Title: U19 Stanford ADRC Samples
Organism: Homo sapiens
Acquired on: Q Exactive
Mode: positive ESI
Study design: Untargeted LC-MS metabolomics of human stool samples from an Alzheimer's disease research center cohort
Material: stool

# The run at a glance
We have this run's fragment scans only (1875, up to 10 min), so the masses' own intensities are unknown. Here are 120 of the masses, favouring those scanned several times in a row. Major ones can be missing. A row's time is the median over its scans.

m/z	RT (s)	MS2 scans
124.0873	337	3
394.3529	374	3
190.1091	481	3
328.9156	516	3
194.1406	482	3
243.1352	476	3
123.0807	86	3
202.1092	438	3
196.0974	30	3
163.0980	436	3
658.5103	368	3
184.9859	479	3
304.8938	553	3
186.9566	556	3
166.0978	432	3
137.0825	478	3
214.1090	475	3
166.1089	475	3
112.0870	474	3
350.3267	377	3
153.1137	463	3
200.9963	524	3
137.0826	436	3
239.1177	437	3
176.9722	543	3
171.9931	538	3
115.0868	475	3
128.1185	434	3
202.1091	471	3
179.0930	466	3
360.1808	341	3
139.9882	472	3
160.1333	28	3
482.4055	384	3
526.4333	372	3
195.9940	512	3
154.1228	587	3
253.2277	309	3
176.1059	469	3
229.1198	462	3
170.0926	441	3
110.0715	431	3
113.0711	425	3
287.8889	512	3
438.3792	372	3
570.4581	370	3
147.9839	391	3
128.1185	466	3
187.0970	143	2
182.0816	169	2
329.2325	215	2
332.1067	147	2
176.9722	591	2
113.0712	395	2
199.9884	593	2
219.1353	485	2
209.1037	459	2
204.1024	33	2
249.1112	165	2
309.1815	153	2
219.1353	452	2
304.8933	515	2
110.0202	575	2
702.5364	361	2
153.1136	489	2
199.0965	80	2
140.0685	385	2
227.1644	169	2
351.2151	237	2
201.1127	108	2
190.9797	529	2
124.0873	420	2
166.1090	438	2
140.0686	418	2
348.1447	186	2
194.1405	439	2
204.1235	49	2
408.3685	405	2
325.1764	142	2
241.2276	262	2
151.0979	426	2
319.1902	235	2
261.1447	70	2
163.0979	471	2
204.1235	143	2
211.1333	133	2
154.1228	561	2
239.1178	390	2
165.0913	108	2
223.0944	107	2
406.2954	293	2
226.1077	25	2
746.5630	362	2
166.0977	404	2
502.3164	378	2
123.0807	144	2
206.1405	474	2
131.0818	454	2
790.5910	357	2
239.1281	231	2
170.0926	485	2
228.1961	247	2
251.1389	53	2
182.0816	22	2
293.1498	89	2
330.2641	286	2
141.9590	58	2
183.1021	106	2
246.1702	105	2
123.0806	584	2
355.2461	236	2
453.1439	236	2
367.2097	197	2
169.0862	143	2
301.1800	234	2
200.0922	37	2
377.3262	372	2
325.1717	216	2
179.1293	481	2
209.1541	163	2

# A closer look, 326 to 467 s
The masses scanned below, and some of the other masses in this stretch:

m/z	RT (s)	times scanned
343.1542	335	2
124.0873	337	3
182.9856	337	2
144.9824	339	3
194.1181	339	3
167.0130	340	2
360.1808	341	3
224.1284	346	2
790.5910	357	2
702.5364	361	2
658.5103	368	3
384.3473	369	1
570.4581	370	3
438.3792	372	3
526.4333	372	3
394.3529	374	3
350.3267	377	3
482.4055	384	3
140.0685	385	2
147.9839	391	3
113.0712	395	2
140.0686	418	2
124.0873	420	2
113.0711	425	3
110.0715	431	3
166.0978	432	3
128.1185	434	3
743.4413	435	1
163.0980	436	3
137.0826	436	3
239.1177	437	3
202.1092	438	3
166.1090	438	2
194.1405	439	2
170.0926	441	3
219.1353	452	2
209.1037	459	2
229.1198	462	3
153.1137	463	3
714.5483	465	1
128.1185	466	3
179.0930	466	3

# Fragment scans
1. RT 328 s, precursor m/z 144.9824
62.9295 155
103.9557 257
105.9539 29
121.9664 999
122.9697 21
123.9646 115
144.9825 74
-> Likely inorganic or metal-containing ion.

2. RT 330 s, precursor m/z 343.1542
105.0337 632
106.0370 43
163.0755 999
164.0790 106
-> [M+H]+ of C20H22O5; best candidate, uncertain: Di(propylene glycol) dibenzoate, CC(COCC(C)OC(=O)c1ccccc1)OC(=O)c1ccccc1. Likely class: Benzene and substituted derivatives.
Ranked candidates for C20H22O5 [M+H]+: Di(propylene glycol) dibenzoate, CC(COCC(C)OC(=O)c1ccccc1)OC(=O)c1ccccc1, p=0.61; 2-(2-benzoyloxypropoxy)propyl benzoate, CC(COC(=O)c1ccccc1)OCC(C)OC(=O)c1ccccc1, p=0.11; 3-(3-benzoyloxypropoxy)propyl benzoate, O=C(OCCCOCCCOC(=O)c1ccccc1)c1ccccc1, p=0.10; 2-(1-benzoyloxypropan-2-yloxy)propyl benzoate, CC(COC(=O)c1ccccc1)OC(C)COC(=O)c1ccccc1, p=0.09; none of these, p=0.09
Peak formulas, by exact mass: 163.0755 C10H11O2+; 105.0337 C7H5O+

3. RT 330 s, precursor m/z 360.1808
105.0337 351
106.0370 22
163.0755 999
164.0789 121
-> [M+NH4]+ of C20H22O5; best candidate, uncertain: Di(propylene glycol) dibenzoate, CC(COCC(C)OC(=O)c1ccccc1)OC(=O)c1ccccc1. Likely class: Benzene and substituted derivatives.
Ranked candidates for C20H22O5 [M+NH4]+: Di(propylene glycol) dibenzoate, CC(COCC(C)OC(=O)c1ccccc1)OC(=O)c1ccccc1, p=0.63; 2-(2-benzoyloxypropoxy)propyl benzoate, CC(COC(=O)c1ccccc1)OCC(C)OC(=O)c1ccccc1, p=0.14; 2-(1-benzoyloxypropan-2-yloxy)propyl benzoate, CC(COC(=O)c1ccccc1)OC(C)COC(=O)c1ccccc1, p=0.06; 3-(3-benzoyloxypropoxy)propyl benzoate, O=C(OCCCOCCCOC(=O)c1ccccc1)c1ccccc1, p=0.04; none of these, p=0.13
Peak formulas, by exact mass: 163.0755 C10H11O2+; 105.0337 C7H5O+

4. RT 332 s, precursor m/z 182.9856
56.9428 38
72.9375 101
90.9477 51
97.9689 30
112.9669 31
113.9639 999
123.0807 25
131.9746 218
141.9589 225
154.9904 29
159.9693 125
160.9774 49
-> Likely inorganic or metal-containing ion.

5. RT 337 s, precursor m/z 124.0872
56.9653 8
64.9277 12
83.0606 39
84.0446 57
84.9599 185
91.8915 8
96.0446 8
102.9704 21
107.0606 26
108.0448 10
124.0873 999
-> Tentative composition C6H10N3+. The call may need more than this one scan.

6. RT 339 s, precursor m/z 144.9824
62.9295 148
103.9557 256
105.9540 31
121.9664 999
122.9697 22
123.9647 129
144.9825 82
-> Likely inorganic or metal-containing ion.

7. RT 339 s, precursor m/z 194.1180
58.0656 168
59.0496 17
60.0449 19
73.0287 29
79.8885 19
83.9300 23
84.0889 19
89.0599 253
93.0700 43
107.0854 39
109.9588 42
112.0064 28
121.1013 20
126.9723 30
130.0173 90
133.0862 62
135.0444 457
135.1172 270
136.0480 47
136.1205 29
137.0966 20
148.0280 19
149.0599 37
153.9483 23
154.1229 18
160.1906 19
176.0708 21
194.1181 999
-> Tentative composition C11H16NO2+.
Peak formulas, by exact mass: 194.1181 C11H16NO2+ (precursor); 149.0599 C9H9O2+ (C2H7N lost); 137.0966 C9H13O+ (C2H3NO lost); 135.1172 C10H15+ (CHNO2 lost); 135.0444 C8H7O2+ (C3H9N lost); 121.1013 C9H13+ (C2H3NO2 lost); 107.0854 C8H11+ (C3H5NO2 lost); 93.0700 C7H9+; 73.0287 C3H5O2+; 60.0449 C2H6NO+; 58.0656 C3H8N+

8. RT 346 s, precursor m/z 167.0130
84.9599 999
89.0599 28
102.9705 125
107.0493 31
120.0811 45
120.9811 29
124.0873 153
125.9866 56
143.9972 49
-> Reads as calcium adduct ion (CaC5H7N2O2+).

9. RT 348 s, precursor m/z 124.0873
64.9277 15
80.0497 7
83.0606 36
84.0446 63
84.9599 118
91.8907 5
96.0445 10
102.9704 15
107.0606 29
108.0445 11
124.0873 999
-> Tentative composition C6H10N3+. The call may need more than this one scan.

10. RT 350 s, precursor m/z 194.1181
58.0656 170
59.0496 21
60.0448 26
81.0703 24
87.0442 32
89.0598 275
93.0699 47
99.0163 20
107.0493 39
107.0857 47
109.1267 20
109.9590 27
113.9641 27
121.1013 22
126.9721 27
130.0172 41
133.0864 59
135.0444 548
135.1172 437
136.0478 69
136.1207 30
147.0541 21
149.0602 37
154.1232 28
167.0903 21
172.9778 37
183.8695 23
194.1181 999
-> Tentative composition C11H16NO2+.
Peak formulas, by exact mass: 194.1181 C11H16NO2+ (precursor); 149.0602 C9H9O2+ (C2H7N lost); 135.1172 C10H15+ (CHNO2 lost); 135.0444 C8H7O2+ (C3H9N lost); 121.1013 C9H13+ (C2H3NO2 lost); 107.0857 C8H11+ (C3H5NO2 lost); 107.0493 C7H7O+ (C4H9NO lost); 93.0699 C7H9+; 87.0442 C4H7O2+; 81.0703 C6H9+; 60.0448 C2H6NO+; 58.0656 C3H8N+

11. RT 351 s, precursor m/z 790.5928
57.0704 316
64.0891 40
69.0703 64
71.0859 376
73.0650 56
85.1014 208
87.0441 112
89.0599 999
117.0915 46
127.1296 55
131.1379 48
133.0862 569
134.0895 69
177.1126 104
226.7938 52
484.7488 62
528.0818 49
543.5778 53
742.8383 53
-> Ion C39H84NO14+, likely [M+NH4]+ of C39H80O14; structure open.
Ranked candidates for C39H80O14 [M+NH4]+: CCCCCCCCCCCCCOCCOCCOCCOCCOCCOCCOCCOCCOCCOCCOCCOCCOCCO, p=0.26; CC(C)CCCCCCCCCCOCCOCCOCCOCCOCCOCCOCCOCCOCCOCCOCCOCCOCCO, p=0.05; none of these, p=0.69
Peak formulas, by exact mass: 177.1126 C8H17O4+; 133.0862 C6H13O3+; 117.0915 C6H13O2+; 89.0599 C4H9O2+; 87.0441 C4H7O2+; 85.1014 C6H13+; 73.0650 C4H9O+; 71.0859 C5H11+; 69.0703 C5H9+; 57.0704 C4H9+

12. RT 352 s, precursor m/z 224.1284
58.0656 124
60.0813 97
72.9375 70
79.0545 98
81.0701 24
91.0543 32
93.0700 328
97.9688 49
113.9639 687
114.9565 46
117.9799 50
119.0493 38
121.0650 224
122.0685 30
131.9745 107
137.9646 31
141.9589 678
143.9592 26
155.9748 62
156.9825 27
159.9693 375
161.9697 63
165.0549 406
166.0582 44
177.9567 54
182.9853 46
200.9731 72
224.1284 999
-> The ion is C12H18NO3+. A better scan would help confirm this.

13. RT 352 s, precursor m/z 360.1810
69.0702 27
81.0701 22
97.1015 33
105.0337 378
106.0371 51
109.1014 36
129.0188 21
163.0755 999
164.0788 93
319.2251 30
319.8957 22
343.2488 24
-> [M+NH4]+ of C20H22O5; best candidate, uncertain: Di(propylene glycol) dibenzoate, CC(COCC(C)OC(=O)c1ccccc1)OC(=O)c1ccccc1. Likely class: Benzene and substituted derivatives.
Ranked candidates for C20H22O5 [M+NH4]+: Di(propylene glycol) dibenzoate, CC(COCC(C)OC(=O)c1ccccc1)OC(=O)c1ccccc1, p=0.62; 2-(2-benzoyloxypropoxy)propyl benzoate, CC(COC(=O)c1ccccc1)OCC(C)OC(=O)c1ccccc1, p=0.14; 2-(1-benzoyloxypropan-2-yloxy)propyl benzoate, CC(COC(=O)c1ccccc1)OC(C)COC(=O)c1ccccc1, p=0.06; 3-(3-benzoyloxypropoxy)propyl benzoate, O=C(OCCCOCCCOC(=O)c1ccccc1)c1ccccc1, p=0.04; none of these, p=0.14
Peak formulas, by exact mass: 163.0755 C10H11O2+; 105.0337 C7H5O+

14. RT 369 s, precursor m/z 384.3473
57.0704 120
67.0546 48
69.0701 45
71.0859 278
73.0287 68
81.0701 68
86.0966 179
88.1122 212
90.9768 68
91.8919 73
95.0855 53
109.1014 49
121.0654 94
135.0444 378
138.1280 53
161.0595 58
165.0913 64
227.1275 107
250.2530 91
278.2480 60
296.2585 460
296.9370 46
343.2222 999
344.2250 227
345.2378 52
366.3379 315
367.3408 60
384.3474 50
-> Ion C23H46NO3+, likely [M+H]+ of C23H45NO3; structure open.

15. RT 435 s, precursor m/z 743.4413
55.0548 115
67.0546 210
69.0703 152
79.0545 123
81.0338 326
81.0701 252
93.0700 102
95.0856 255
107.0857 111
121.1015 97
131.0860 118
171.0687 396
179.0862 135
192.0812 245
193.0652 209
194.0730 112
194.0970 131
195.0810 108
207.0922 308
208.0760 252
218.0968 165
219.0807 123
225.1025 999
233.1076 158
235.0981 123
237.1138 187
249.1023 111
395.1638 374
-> By mass alone: 131.0860 C10H11+, 121.1015 C9H13+, 107.0857 C8H11+, 95.0856 C7H11+, 93.0700 C7H9+, 81.0701 C6H9+, 81.0338 C5H5O+, 79.0545 C6H7+, 69.0703 C5H9+, 67.0546 C5H7+, 55.0548 C4H7+. No formula scored well. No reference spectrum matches.

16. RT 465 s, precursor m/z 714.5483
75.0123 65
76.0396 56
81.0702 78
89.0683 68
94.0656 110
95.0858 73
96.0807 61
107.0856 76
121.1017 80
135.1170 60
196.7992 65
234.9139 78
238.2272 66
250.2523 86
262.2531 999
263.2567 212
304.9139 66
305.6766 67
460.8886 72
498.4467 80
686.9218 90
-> By mass alone: 135.1170 C10H15+, 121.1017 C9H13+, 107.0856 C8H11+, 96.0807 C6H10N+, 95.0858 C7H11+, 94.0656 C6H8N+, 81.0702 C6H9+, 76.0396 C2H6NO2+. No formula scored well. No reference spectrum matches.

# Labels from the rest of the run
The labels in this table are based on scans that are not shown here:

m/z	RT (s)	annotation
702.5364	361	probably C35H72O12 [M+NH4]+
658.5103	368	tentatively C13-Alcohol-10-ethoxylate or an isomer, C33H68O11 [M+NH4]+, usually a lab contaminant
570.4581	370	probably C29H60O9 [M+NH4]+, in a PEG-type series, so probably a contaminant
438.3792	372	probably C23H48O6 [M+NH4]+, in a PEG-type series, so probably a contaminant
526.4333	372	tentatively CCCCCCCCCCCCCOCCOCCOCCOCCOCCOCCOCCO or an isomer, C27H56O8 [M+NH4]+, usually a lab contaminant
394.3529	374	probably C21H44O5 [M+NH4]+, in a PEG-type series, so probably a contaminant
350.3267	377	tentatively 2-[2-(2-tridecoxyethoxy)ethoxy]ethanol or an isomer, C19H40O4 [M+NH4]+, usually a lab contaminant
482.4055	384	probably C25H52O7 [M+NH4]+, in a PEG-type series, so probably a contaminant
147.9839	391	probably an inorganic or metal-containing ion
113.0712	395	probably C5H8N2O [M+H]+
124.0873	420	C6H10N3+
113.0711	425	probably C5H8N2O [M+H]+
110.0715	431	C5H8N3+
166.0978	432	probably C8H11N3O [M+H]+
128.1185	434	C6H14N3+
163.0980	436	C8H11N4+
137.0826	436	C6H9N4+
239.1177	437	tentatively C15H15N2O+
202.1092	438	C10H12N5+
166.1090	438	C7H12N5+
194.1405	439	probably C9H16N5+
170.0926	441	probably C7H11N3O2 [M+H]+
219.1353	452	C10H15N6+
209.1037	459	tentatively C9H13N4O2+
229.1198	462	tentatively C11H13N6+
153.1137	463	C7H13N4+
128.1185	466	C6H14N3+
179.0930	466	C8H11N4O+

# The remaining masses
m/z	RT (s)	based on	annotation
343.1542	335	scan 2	tentatively Di(propylene glycol) dibenzoate, C20H22O5 [M+H]+, usually a lab contaminant
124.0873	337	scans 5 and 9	tentatively C6H10N3+
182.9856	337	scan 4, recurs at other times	probably an inorganic or metal-containing ion (perhaps background, or a peak's tail)
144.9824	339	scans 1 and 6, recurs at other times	probably an inorganic or metal-containing ion (perhaps background, or a peak's tail)
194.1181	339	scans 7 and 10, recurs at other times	tentatively C11H16NO2+ (perhaps background, or a peak's tail)
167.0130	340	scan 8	probably a calcium adduct ion
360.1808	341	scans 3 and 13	tentatively Di(propylene glycol) dibenzoate, C20H22O5 [M+NH4]+, usually a lab contaminant
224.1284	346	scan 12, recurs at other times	probably C12H18NO3+ (perhaps background, or a peak's tail)
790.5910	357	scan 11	probably C39H80O14 [M+NH4]+
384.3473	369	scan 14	probably C23H45NO3 [M+H]+
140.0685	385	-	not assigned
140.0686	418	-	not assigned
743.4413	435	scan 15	not assigned
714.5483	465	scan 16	not assigned